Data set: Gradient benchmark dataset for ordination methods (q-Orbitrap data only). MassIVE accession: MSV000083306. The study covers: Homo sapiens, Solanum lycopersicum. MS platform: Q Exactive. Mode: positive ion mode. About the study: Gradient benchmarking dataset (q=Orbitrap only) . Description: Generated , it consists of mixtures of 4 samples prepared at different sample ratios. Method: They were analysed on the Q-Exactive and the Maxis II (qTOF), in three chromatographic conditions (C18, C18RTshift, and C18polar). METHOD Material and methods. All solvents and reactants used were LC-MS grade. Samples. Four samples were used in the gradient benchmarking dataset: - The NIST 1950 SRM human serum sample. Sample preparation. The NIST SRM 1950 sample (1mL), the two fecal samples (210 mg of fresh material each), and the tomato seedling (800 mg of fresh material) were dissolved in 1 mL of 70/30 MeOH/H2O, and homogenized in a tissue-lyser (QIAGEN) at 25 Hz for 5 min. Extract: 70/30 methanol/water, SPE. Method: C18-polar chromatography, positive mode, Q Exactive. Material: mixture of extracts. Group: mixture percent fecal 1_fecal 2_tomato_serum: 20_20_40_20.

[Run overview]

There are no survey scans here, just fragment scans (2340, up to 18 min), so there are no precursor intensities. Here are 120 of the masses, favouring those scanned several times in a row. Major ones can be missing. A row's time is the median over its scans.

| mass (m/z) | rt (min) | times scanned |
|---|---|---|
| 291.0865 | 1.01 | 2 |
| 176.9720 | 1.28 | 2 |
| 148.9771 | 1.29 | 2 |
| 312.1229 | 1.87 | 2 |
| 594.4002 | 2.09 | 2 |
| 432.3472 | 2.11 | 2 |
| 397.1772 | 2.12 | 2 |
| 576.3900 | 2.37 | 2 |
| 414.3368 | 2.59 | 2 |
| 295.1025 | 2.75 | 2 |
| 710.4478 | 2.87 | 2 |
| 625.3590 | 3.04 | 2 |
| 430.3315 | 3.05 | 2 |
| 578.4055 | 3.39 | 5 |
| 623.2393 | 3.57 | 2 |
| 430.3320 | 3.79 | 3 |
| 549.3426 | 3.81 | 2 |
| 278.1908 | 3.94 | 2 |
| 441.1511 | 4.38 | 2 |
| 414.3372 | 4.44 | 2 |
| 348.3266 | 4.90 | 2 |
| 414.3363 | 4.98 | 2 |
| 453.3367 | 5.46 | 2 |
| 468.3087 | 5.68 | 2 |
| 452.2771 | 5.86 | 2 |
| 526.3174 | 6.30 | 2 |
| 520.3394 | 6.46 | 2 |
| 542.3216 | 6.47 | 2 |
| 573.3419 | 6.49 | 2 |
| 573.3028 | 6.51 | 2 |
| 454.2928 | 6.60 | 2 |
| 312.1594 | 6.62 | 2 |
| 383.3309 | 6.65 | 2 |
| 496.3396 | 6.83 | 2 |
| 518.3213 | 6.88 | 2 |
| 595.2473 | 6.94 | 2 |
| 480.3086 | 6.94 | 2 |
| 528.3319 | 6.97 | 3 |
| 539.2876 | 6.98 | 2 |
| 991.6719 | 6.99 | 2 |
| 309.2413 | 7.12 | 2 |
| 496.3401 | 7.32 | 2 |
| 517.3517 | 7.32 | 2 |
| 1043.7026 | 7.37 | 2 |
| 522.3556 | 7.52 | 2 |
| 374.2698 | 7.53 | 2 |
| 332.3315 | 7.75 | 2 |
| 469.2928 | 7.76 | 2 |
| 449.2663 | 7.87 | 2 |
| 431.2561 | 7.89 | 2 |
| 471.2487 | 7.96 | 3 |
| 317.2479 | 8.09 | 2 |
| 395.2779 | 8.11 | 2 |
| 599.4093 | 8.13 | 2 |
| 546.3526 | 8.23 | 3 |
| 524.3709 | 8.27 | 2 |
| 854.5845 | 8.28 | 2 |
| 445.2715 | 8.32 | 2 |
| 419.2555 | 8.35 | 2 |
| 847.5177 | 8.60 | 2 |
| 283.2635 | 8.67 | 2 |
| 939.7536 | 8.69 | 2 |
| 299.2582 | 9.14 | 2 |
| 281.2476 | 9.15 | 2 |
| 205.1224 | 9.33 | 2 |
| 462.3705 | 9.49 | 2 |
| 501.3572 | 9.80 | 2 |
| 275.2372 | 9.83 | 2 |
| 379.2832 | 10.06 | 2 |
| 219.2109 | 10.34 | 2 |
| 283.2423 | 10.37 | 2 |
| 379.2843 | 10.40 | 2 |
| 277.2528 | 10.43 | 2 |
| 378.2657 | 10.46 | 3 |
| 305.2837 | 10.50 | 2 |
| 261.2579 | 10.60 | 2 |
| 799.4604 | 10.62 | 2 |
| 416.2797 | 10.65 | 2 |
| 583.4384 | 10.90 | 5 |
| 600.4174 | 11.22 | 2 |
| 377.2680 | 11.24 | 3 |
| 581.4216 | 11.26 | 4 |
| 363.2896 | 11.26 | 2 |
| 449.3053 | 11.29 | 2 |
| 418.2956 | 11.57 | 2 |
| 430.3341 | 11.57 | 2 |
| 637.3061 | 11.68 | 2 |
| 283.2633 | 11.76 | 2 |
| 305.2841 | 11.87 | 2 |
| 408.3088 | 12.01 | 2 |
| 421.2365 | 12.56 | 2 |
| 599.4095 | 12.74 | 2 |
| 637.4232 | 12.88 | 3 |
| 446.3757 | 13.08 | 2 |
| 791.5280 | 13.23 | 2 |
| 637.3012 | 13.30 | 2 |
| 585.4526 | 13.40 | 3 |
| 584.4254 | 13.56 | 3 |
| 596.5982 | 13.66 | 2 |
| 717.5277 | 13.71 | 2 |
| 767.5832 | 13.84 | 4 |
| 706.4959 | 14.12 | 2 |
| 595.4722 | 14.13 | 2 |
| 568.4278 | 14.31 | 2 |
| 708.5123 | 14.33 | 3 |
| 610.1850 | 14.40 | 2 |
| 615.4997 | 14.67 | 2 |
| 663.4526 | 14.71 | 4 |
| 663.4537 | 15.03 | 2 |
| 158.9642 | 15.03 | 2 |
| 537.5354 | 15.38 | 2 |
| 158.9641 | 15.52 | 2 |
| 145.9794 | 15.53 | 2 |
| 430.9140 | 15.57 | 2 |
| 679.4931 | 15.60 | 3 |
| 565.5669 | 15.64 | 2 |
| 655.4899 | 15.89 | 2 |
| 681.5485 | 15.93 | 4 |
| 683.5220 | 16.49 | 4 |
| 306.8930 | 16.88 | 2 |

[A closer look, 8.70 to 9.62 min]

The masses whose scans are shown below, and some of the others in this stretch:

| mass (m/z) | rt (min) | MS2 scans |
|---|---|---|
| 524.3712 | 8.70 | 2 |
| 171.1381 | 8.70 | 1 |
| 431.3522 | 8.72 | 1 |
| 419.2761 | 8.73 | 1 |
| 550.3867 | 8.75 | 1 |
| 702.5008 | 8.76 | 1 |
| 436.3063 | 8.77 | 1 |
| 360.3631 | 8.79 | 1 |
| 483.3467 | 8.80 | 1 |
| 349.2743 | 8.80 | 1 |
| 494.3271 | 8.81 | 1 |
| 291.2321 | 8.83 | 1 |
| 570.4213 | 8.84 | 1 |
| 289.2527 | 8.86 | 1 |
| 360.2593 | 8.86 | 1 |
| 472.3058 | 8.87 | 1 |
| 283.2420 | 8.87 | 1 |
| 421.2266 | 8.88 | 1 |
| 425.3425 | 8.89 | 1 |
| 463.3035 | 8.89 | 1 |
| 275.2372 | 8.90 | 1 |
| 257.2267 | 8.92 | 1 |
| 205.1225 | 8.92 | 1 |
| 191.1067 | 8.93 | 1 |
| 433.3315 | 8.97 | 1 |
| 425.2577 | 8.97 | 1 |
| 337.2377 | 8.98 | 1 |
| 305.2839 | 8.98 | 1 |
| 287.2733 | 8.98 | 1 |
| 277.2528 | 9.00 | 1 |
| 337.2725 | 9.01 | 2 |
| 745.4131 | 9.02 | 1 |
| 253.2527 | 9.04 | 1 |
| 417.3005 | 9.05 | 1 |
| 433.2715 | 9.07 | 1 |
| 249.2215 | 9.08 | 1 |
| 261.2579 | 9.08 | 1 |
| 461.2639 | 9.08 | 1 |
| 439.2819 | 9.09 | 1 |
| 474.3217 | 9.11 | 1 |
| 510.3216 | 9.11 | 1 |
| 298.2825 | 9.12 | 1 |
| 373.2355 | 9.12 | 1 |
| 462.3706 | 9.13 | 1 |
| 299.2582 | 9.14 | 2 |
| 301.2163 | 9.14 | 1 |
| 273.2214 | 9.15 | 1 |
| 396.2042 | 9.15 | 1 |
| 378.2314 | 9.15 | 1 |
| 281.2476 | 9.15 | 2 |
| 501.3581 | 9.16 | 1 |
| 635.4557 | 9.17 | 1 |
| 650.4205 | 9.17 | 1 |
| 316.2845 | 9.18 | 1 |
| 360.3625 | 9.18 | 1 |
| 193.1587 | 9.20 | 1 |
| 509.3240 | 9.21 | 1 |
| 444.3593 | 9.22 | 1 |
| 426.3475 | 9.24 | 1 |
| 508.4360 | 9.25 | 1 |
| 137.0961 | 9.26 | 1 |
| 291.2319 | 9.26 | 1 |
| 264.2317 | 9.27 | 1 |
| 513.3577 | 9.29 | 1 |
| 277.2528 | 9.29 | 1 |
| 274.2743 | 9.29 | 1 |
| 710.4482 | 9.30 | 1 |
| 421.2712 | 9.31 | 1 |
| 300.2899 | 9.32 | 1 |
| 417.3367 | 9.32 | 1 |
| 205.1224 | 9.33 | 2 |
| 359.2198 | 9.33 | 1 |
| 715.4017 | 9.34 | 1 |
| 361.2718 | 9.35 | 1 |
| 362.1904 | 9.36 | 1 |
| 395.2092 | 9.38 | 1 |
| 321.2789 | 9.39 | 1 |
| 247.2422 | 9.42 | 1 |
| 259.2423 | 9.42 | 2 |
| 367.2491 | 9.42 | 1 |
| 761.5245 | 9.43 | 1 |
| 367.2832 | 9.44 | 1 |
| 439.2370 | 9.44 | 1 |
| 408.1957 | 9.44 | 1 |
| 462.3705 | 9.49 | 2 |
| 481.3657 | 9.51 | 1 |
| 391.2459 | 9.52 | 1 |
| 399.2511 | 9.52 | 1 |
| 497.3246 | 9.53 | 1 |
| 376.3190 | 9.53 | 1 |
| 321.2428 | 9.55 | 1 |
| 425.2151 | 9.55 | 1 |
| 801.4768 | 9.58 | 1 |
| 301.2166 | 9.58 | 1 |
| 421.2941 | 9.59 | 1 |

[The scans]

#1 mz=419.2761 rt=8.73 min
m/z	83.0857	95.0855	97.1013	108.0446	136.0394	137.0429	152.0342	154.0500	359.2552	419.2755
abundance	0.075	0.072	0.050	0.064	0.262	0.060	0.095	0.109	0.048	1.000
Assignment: Tentative composition C23H40NaO5+. This ion alone may not settle the call.

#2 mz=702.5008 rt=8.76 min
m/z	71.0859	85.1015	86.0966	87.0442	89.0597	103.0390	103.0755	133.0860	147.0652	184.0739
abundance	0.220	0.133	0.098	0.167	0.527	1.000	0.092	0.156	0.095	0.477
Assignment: By mass alone: 147.0652 C6H11O4+, 133.0860 C6H13O3+, 103.0755 C5H11O2+, 103.0390 C4H7O3+, 89.0597 C4H9O2+, 87.0442 C4H7O2+, 86.0966 C5H12N+, 85.1015 C6H13+, 71.0859 C5H11+. Commonly read as 133.0860 (polyethylene glycol unit), 89.0597 (polyethylene glycol unit), though other structures fit.

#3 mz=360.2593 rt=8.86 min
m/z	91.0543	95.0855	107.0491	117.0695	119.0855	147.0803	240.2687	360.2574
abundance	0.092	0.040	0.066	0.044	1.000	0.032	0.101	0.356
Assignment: By mass alone: 119.0855 C9H11+, 107.0491 C7H7O+, 91.0543 C7H7+.

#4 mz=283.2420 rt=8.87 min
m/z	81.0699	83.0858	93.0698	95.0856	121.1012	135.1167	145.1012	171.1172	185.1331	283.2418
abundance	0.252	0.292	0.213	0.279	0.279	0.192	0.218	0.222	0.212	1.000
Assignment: Tentative composition C21H31+. This spectrum alone may not be enough to confirm it.
Annotated peaks:
  81.0699: C6H9+
  83.0858: C6H11+
  93.0698: C7H9+ (loss of C14H22)
  95.0856: C7H11+ (loss of C14H20)
  145.1012: C11H13+ (loss of C10H18)
  171.1172: C13H15+ (loss of C8H16)
  185.1331: C14H17+ (loss of C7H14)
  283.2418: precursor

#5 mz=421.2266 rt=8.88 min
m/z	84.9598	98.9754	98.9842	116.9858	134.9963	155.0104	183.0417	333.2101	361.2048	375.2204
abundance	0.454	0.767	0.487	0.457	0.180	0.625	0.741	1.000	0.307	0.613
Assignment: Precursor loses CH2O2 to 375.2204, C2H4O2 to 361.2048.

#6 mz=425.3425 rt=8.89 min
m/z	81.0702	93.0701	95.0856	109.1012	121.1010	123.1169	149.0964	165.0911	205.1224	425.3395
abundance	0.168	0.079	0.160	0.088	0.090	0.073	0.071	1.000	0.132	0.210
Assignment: [M+H]+ of C29H44O2; a weak lead is alpha-Tocotrienol, CC(C)=CCCC(C)=CCCC(C)=CCCC1(C)CCc2c(C)c(O)c(C)c(C)c2O1 or something close to it.
Structure candidates for C29H44O2 [M+H]+, most likely first:
  alpha-Tocotrienol, CC(C)=CCCC(C)=CCCC(C)=CCCC1(C)CCc2c(C)c(O)c(C)c(C)c2O1, p=34%
  C=CC(=C(C)CCC=C(C)CCCC(C)C)C1(C)CCc2c(C)c(O)c(C)c(C)c2O1, p=7%
  not listed, p=59%
Annotated peaks:
  81.0702: C6H9+
  93.0701: C7H9+
  95.0856: C7H11+
  109.1012: C8H13+
  123.1169: C9H15+
  149.0964: C10H13O+
  165.0911: C10H13O2+
  205.1224: C13H17O2+
  425.3395: precursor

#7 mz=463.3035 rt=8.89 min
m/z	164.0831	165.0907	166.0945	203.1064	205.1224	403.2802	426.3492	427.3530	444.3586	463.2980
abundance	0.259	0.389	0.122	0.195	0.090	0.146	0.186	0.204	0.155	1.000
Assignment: Not annotated.

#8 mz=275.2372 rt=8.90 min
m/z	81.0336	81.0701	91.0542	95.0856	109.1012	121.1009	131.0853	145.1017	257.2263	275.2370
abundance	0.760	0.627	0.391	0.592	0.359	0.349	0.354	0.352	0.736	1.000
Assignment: Precursor loses H2O to 257.2263. By mass alone: 145.1017 C11H13+, 131.0853 C10H11+, 109.1012 C8H13+, 95.0856 C7H11+, 91.0542 C7H7+, 81.0701 C6H9+, 81.0336 C5H5O+. Commonly read as 91.0542 (benzyl or tropylium), though other structures fit.

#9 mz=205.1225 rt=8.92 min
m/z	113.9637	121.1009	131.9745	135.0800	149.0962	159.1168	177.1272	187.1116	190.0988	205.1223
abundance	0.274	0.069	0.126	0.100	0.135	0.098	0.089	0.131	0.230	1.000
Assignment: Likely formula C13H16O2 ([M+H]+, ion C13H17O2+).
Structure candidates for C13H16O2 [M+H]+, most likely first:
  2,5,7,8-tetramethyl-2H-chromen-6-ol, Cc1c(C)c2c(c(C)c1O)C=CC(C)O2, p=26%
  2,2,3,5,6-pentamethyl-1-benzofuran-4-one, CC1=C(C)C(=O)C2=C(C)C(C)(C)OC2=C1, p=4%
  not listed, p=70%
Annotated peaks:
  135.0800: C9H11O+ (loss of C4H6O)
  149.0962: C10H13O+ (loss of C3H4O)
  159.1168: C12H15+ (loss of CH2O2)
  177.1272: C12H17O+ (loss of CO)
  187.1116: C13H15O+ (loss of H2O)
  190.0988: C12H14O2+•
  205.1223: precursor

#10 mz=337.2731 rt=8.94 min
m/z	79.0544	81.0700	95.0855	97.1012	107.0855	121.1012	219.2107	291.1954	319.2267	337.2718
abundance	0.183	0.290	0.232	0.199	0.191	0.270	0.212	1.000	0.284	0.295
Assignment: Tentative composition C21H37O3+.
Annotated peaks:
  79.0544: C6H7+
  81.0700: C6H9+
  95.0855: C7H11+
  97.1012: C7H13+
  107.0855: C8H11+
  219.2107: C16H27+ (loss of C5H10O3)
  337.2718: precursor

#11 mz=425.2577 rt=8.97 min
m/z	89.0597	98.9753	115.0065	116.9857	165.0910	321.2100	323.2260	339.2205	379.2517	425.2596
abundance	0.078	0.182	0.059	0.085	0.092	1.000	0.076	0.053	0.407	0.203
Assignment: Precursor loses CH2O2 to 379.2517. By mass alone: 89.0597 C4H9O2+.

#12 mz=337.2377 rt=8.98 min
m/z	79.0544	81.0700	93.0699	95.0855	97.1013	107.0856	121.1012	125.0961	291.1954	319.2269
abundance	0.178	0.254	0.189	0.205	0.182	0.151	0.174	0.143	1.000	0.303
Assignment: A weak lead: FA 18:4;O2 ethyl ester, C20H32O4, [M+H]+. This scan alone may not settle the call.
Annotated peaks:
  79.0544: C6H7+
  81.0700: C6H9+
  93.0699: C7H9+
  95.0855: C7H11+
  97.1013: C7H13+
  107.0856: C8H11+
  125.0961: C8H13O+
  291.1954: C18H27O3+ (loss of C2H6O)
  319.2269: C20H31O3+ (loss of H2O)

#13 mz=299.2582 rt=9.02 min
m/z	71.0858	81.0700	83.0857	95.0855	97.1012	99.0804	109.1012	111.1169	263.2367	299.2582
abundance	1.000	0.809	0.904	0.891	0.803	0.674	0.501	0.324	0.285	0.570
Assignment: Likely formula C18H34O3 ([M+H]+, ion C18H35O3+).
Annotated peaks:
  71.0858: C5H11+
  81.0700: C6H9+
  83.0857: C6H11+
  95.0855: C7H11+
  97.1012: C7H13+
  99.0804: C6H11O+
  109.1012: C8H13+ (loss of C10H22O3)
  111.1169: C8H15+ (loss of C10H20O3)
  263.2367: C18H31O+ (loss of 2 H2O)
  299.2582: precursor

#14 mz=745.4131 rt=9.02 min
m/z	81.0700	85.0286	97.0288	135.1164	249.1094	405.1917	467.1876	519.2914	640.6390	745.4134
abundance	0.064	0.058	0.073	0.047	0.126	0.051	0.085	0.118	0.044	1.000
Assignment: Likely formula C39H62O12 ([M+Na]+, ion C39H62NaO12+). This scan alone may not settle the call.
Annotated peaks:
  81.0700: C6H9+
  85.0286: C4H5O2+
  97.0288: C5H5O2+
  249.1094: C12H18NaO4+
  405.1917: C22H29O7+
  467.1876: C21H32NaO10+
  519.2914: C27H44NaO8+
  745.4134: precursor

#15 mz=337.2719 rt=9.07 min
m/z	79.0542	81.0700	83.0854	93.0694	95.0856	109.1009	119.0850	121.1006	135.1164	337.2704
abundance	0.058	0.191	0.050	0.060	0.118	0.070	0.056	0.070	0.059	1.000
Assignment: By mass alone: 119.0850 C9H11+, 109.1009 C8H13+, 95.0856 C7H11+, 93.0694 C7H9+, 83.0854 C6H11+, 81.0700 C6H9+, 79.0542 C6H7+.

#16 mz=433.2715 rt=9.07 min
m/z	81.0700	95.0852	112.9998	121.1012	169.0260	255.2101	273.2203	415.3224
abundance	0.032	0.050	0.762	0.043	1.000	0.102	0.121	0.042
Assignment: Ranked ion formulas (unconfirmed): C22H42O6P+, score 0.63; C27H38NaO3+, score 0.11. If right, neutral C22H41O6P, [M+H]+. Assuming C22H42O6P+: assigned ions: 273.2203 C19H29O+, 255.2101 C19H27+, 169.0260 C4H10O5P+, 112.9998 CH6O4P+, 95.0852 C7H11+.

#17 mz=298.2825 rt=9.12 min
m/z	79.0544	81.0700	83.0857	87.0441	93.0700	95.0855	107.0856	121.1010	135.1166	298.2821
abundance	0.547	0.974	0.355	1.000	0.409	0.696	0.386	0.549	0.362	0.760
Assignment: A weak lead: FA 18:1 methyl ester, C19H36O2, [M+H]+. The selected precursor is its M+1 isotope peak.

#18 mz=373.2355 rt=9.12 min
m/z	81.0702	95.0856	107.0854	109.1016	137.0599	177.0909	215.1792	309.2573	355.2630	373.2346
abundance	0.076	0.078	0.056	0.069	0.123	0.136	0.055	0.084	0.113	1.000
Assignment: Tentative composition C21H34NaO4+. This ion alone may not settle the call.
Annotated peaks:
  81.0702: C6H9+
  95.0856: C7H11+
  107.0854: C8H11+
  109.1016: C8H13+
  137.0599: C8H9O2+
  177.0909: C11H13O2+ (loss of C10H21NaO2)
  215.1792: C16H23+ (loss of C5H11NaO4)
  373.2346: precursor

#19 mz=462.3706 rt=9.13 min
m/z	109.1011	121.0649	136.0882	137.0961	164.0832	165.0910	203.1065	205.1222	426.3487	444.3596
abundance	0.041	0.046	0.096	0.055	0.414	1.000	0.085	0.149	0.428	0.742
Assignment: Precursor loses H2O to 444.3596, 2 H2O to 426.3487. Ranked ion formulas (unconfirmed): C25H53NO4P+, score 0.61; C27H48N3O3+, score 0.36. If right, neutral C25H52NO4P, [M+H]+. Assuming C25H53NO4P+: peaks explained: 444.3596 C25H51NO3P+, 137.0961 C9H13O+, 121.0649 C8H9O+, 109.1011 C8H13+.

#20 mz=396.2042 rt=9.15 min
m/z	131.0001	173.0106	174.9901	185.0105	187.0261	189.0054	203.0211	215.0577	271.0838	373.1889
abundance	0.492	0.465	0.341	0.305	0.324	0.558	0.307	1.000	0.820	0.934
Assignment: Likely metal adduct ion.

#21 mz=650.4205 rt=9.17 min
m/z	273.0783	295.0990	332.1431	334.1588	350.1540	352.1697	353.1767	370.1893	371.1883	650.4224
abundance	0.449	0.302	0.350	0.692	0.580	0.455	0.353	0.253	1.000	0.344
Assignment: Ranked ion formulas (unconfirmed): C43H56NO4+, score 0.70. If right, neutral C43H55NO4, [M+H]+. Assuming C43H56NO4+: peaks explained: 352.1697 C25H22NO+, 350.1540 C25H20NO+, 334.1588 C25H20N+, 332.1431 C25H18N+.

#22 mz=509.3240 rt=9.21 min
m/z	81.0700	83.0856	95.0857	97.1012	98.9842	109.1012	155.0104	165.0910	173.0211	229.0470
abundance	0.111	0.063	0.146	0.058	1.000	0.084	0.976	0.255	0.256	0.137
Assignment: A weak lead: LPG O-19:2, C25H49O8P, [M+H]+.
Annotated peaks:
  81.0700: C6H9+
  83.0856: C6H11+
  95.0857: C7H11+
  97.1012: C7H13+
  98.9842: H4O4P+
  109.1012: C8H13+
  155.0104: C3H8O5P+
  165.0910: C10H13O2+
  173.0211: C3H10O6P+
  229.0470: C6H14O7P+

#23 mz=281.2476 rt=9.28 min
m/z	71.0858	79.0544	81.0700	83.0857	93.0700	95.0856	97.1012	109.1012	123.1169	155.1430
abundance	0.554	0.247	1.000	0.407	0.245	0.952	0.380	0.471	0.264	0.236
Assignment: This mass peaks at the same time as that of scan 13, and the two masses fit one molecule, C18H34O3, as [M+H]+ there and [M+H-H2O]+ here. A weak lead: FA 18:1;O, C18H34O3, [M+H-H2O]+.
Annotated peaks:
  71.0858: C5H11+
  79.0544: C6H7+
  81.0700: C6H9+
  83.0857: C6H11+ (loss of C12H22O2)
  93.0700: C7H9+ (loss of C11H24O2)
  95.0856: C7H11+ (loss of C11H22O2)
  97.1012: C7H13+ (loss of C11H20O2)
  109.1012: C8H13+ (loss of C10H20O2)
  123.1169: C9H15+ (loss of C9H18O2)
  155.1430: C10H19O+ (loss of C8H14O)

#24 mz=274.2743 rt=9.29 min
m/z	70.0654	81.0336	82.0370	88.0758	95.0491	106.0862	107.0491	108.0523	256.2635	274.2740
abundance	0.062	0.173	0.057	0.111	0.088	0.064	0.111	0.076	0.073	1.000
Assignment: The ion is C16H36NO2+.

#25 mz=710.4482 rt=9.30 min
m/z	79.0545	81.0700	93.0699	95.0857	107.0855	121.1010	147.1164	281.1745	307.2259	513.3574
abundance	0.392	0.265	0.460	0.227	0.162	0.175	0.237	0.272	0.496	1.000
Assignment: Likely formula C38H60O11 ([M+NH4]+, ion C38H64NO11+).
Annotated peaks:
  79.0545: C6H7+
  81.0700: C6H9+
  93.0699: C7H9+
  95.0857: C7H11+
  107.0855: C8H11+
  147.1164: C11H15+
  281.1745: C16H25O4+
  307.2259: C19H31O3+
  513.3574: C32H49O5+ (loss of C6H15NO6)

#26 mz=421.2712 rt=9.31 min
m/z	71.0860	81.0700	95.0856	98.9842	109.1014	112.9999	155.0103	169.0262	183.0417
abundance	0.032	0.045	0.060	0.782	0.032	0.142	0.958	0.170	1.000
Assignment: Tentative composition C21H42O6P+.
Annotated peaks:
  81.0700: C6H9+
  95.0856: C7H11+
  98.9842: H4O4P+
  112.9999: CH6O4P+
  155.0103: C3H8O5P+
  169.0262: C4H10O5P+
  183.0417: C5H12O5P+

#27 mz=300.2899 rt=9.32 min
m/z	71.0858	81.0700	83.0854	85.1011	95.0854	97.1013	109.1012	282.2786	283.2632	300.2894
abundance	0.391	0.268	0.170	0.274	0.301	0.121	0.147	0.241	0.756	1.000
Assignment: [M+H]+ of C18H37NO2; probably Palmitoylethanolamide, CCCCCCCCCCCCCCCC(=O)NCCO or a near isomer.
Structure candidates for C18H37NO2 [M+H]+, most likely first:
  Palmitoylethanolamide, CCCCCCCCCCCCCCCC(=O)NCCO, p=37%
  2-aminoethyl hexadecanoate, CCCCCCCCCCCCCCCC(=O)OCCN, p=4%
  not listed, p=59%
Annotated peaks:
  71.0858: C5H11+
  81.0700: C6H9+
  83.0854: C6H11+
  85.1011: C6H13+
  95.0854: C7H11+
  97.1013: C7H13+
  109.1012: C8H13+
  282.2786: C18H36NO+ (loss of H2O)
  283.2632: C18H35O2+ (loss of NH3)
  300.2894: precursor

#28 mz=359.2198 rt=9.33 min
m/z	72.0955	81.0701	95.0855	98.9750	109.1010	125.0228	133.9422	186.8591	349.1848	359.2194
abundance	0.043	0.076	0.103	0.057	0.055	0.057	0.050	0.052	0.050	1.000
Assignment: Tentative composition C20H32NaO4+.
Annotated peaks:
  81.0701: C6H9+
  95.0855: C7H11+
  109.1010: C8H13+
  125.0228: C6H5O3+
  359.2194: precursor

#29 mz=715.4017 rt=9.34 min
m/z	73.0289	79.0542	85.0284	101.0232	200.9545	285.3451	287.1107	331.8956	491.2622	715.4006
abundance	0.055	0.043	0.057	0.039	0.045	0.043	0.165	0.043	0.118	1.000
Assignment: Appears at about the same time as scan 25, and together they fit one molecule, C38H60O11, as [M+NH4]+ there and [M+Na]+ here. The ion is then C38H60NaO11+.
Annotated peaks:
  73.0289: C3H5O2+
  79.0542: C6H7+
  85.0284: C4H5O2+
  101.0232: C4H5O3+
  287.1107: C11H20NaO7+
  491.2622: C25H40NaO8+
  715.4006: precursor

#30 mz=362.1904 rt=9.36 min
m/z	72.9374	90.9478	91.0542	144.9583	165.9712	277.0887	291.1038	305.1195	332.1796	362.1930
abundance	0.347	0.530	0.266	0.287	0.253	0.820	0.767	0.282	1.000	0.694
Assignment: Probably not a sample metabolite as such: iron adduct ion, FeC17H37NOCl+.

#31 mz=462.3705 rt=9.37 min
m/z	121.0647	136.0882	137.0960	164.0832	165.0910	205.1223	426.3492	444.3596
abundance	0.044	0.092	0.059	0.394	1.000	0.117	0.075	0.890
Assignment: Precursor loses H2O to 444.3596. Ranked ion formulas (unconfirmed): C25H53NO4P+, score 0.57; C27H48N3O3+, score 0.39. If right, neutral C25H52NO4P, [M+H]+. Assuming C25H53NO4P+: peaks explained: 444.3596 C25H51NO3P+, 137.0960 C9H13O+, 121.0647 C8H9O+.

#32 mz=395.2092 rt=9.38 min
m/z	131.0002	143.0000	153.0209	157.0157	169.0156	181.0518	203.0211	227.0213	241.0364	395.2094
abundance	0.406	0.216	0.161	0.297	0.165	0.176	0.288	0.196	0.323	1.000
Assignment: Likely metal adduct ion.

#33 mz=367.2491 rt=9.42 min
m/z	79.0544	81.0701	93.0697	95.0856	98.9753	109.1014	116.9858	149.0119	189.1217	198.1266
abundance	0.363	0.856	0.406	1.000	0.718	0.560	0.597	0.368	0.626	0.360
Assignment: Tentative composition C21H35O5+. This scan alone may not settle the call.
Annotated peaks:
  79.0544: C6H7+
  81.0701: C6H9+
  93.0697: C7H9+
  95.0856: C7H11+
  109.1014: C8H13+

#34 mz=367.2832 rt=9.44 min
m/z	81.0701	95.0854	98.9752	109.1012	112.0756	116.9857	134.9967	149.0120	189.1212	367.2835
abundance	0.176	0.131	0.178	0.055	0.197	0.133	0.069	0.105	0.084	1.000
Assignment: By mass alone: 112.0756 C6H10NO+, 109.1012 C8H13+, 95.0854 C7H11+, 81.0701 C6H9+.

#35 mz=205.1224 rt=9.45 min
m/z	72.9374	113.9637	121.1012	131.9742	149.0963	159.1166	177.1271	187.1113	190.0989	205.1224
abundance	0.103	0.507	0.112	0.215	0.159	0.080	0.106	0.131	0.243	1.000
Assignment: Likely formula C13H16O2 ([M+H]+, ion C13H17O2+). This scan alone may not settle the call.
Structure candidates for C13H16O2 [M+H]+, most likely first:
  2,5,7,8-tetramethyl-2H-chromen-6-ol, Cc1c(C)c2c(c(C)c1O)C=CC(C)O2, p=39%
  2,2,3,5,6-pentamethyl-1-benzofuran-4-one, CC1=C(C)C(=O)C2=C(C)C(C)(C)OC2=C1, p=3%
  not listed, p=58%
Annotated peaks:
  149.0963: C10H13O+ (loss of C3H4O)
  159.1166: C12H15+ (loss of CH2O2)
  177.1271: C12H17O+ (loss of CO)
  187.1113: C13H15O+ (loss of H2O)
  190.0989: C12H14O2+•
  205.1224: precursor

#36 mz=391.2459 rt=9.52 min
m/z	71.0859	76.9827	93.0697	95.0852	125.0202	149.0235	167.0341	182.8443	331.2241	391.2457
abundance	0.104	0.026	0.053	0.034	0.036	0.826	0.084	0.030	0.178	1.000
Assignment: Likely formula C21H36O5 ([M+Na]+, ion C21H36NaO5+).
Structure candidates for C21H36O5 [M+Na]+, most likely first:
  1,2r-diacetoxy-4r-hydroxy-n-heptadeca-16-yne, C#CCCCCCCCCCCCC(O)CC(COC(C)=O)OC(C)=O, p=10%
  [(2R,4R)-2-acetyloxy-1-hydroxyheptadec-16-yn-4-yl] acetate, C#CCCCCCCCCCCCC(CC(CO)OC(C)=O)OC(C)=O, p=10%
  1,4r-diacetoxy-2r-hydroxy-n-heptadec-16-yne, C#CCCCCCCCCCCCC(CC(O)COC(C)=O)OC(C)=O, p=4%
  not listed, p=76%
Annotated peaks:
  71.0859: C5H11+
  93.0697: C7H9+
  95.0852: C7H11+
  125.0202: C4H6NaO3+
  149.0235: C8H5O3+
  167.0341: C8H7O4+
  331.2241: C19H32NaO3+ (loss of C2H4O2)
  391.2457: precursor

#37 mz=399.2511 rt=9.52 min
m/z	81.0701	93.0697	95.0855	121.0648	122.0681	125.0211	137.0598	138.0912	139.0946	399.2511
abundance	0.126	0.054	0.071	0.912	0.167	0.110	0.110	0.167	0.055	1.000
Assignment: By mass alone: 138.0912 C8H12NO+, 137.0598 C8H9O2+, 121.0648 C8H9O+, 95.0855 C7H11+, 93.0697 C7H9+, 81.0701 C6H9+.

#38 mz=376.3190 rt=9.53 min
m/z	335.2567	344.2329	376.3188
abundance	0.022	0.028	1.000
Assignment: The ion is C22H43NNaO2+. This ion alone may not settle the call.

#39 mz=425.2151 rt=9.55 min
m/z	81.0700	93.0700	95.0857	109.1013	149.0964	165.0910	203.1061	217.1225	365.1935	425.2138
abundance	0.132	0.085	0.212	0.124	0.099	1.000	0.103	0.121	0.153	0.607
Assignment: Precursor loses C2H4O2 to 365.1935. By mass alone: 149.0964 C10H13O+, 109.1013 C8H13+, 95.0857 C7H11+, 93.0700 C7H9+, 81.0700 C6H9+. Ranked ion formulas (unconfirmed): C26H33O3S+, score 0.39; C20H34NaO8+, score 0.27.

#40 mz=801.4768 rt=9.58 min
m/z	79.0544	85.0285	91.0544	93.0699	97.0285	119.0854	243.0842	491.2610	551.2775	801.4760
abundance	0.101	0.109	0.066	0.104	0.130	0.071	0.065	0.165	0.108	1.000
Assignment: Tentative composition C43H70NaO12+. This scan alone may not settle the call.
Annotated peaks:
  79.0544: C6H7+
  85.0285: C4H5O2+
  91.0544: C7H7+
  93.0699: C7H9+
  97.0285: C5H5O2+
  119.0854: C9H11+
  243.0842: C9H16NaO6+
  491.2610: C25H40NaO8+
  801.4760: precursor

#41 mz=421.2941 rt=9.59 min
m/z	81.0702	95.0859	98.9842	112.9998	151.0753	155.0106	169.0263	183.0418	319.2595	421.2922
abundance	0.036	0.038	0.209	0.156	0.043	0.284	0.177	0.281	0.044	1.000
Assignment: By mass alone: 95.0859 C7H11+, 81.0702 C6H9+.

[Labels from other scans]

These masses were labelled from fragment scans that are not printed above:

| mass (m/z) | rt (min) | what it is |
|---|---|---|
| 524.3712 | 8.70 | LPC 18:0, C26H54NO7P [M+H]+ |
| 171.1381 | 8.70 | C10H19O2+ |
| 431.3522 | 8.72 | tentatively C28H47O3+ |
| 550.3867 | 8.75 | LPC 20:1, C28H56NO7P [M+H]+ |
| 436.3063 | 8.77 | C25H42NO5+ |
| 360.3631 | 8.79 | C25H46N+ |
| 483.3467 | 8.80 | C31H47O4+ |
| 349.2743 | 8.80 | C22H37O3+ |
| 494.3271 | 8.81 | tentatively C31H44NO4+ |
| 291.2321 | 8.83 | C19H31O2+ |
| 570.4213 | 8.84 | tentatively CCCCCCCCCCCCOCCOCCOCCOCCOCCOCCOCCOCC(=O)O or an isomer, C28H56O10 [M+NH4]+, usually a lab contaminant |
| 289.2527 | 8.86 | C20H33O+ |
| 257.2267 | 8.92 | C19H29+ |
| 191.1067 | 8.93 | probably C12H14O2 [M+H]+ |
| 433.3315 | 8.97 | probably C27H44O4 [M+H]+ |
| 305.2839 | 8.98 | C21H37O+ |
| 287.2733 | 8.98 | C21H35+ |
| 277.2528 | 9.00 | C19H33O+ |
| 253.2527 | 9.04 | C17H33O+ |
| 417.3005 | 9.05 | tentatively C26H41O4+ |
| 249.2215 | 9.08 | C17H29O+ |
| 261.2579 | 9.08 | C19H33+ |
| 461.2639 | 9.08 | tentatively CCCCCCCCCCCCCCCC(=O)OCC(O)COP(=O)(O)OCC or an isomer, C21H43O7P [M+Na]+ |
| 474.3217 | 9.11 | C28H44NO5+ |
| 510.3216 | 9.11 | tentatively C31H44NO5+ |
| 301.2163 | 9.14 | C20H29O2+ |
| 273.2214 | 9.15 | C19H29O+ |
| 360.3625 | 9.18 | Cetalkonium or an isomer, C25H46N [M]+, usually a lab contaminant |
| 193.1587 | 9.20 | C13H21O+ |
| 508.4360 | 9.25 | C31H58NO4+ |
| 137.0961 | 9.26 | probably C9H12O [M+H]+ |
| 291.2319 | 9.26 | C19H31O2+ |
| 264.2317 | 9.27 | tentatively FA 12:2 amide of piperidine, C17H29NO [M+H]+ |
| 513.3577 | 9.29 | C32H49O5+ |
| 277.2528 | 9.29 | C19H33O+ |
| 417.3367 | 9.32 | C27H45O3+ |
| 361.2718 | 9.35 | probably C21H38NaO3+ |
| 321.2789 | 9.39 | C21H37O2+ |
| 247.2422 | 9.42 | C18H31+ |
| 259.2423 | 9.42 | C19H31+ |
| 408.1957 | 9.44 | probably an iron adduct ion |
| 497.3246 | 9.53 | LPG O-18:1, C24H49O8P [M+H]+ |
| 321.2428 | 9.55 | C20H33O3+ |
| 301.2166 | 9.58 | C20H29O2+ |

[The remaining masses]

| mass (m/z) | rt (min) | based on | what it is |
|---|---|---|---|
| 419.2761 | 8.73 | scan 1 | tentatively C23H40NaO5+ |
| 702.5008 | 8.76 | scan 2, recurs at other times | not assigned (perhaps background, or a peak's tail) |
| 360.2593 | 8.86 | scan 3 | not assigned |
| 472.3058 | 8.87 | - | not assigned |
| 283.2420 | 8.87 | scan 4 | tentatively C21H31+ |
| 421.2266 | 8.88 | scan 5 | not assigned |
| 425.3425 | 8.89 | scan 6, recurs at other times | tentatively alpha-Tocotrienol or an isomer, C29H44O2 [M+H]+ (perhaps background, or a peak's tail) |
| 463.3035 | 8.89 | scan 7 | not assigned |
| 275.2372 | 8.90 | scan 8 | not assigned |
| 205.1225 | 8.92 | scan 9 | probably C13H16O2 [M+H]+ |
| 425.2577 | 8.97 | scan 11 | not assigned |
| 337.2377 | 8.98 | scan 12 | tentatively FA 18:4;O2 ethyl ester, C20H32O4 [M+H]+ |
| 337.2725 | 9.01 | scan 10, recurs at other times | tentatively C21H37O3+ (perhaps background, or a peak's tail) |
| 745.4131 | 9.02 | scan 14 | probably C39H62O12 [M+Na]+ |
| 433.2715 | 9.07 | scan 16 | not assigned |
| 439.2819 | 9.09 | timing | probably [M+H]+ of the molecule that gives 461.2639 (tentatively CCCCCCCCCCCCCCCC(=O)OCC(O)COP(=O)(O)OCC or an isomer) |
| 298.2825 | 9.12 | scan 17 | perhaps an isotope peak of C19H37O2+ |
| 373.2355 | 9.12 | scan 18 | tentatively C21H34NaO4+ |
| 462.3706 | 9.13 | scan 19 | not assigned |
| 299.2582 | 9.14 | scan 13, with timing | probably [M+H]+ of the molecule that gives 281.2476 (tentatively FA 18:1;O) |
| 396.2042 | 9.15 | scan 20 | probably a metal adduct ion |
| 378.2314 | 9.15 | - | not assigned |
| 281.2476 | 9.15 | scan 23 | tentatively FA 18:1;O, C18H34O3 [M+H-H2O]+ |
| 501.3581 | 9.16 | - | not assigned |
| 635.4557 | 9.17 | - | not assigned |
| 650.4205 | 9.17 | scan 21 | not assigned |
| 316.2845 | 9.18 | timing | probably [M+NH4]+ of the molecule that gives 281.2476 (tentatively FA 18:1;O) |
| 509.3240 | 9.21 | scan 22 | tentatively LPG O-19:2, C25H49O8P [M+H]+ |
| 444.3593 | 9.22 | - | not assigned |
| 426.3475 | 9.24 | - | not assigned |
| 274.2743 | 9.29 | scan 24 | probably C16H36NO2+ |
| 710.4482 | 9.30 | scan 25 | probably C38H60O11 [M+NH4]+ |
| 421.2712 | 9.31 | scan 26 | tentatively C21H42O6P+ |
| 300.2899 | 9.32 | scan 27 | likely Palmitoylethanolamide or an isomer, C18H37NO2 [M+H]+ |
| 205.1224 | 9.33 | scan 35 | probably C13H16O2 [M+H]+ |
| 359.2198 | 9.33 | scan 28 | tentatively C20H32NaO4+ |
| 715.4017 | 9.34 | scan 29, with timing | probably [M+Na]+ of the molecule that gives 710.4482 (C38H60O11) |
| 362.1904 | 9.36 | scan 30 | probably an iron adduct ion |
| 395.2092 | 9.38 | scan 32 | probably a metal adduct ion |
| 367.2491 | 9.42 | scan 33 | tentatively C21H35O5+ |
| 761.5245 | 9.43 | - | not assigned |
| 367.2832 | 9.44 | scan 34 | not assigned |
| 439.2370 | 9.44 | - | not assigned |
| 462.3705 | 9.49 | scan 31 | not assigned |
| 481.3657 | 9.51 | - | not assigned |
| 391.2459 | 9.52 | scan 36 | probably C21H36O5 [M+Na]+ |
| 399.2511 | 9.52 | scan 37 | not assigned |
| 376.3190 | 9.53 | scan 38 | probably C22H43NNaO2+ |
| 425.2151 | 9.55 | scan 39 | not assigned |
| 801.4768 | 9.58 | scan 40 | tentatively C43H70NaO12+ |
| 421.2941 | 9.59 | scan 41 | not assigned |

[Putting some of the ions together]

- At 9.08 min, 2 masses probably come from one molecule, tentatively CCCCCCCCCCCCCCCC(=O)OCC(O)COP(=O)(O)OCC or an isomer (C21H43O7P): 461.2639 [M+Na]+ and 439.2819 [M+H]+.
- At 9.15 min, 3 masses probably come from one molecule, tentatively FA 18:1;O (C18H34O3): 281.2476 [M+H-H2O]+, 299.2582 [M+H]+ and 316.2845 [M+NH4]+.
- At 9.30 min, 2 masses probably come from one molecule, C38H60O11: 710.4482 [M+NH4]+ and 715.4017 [M+Na]+.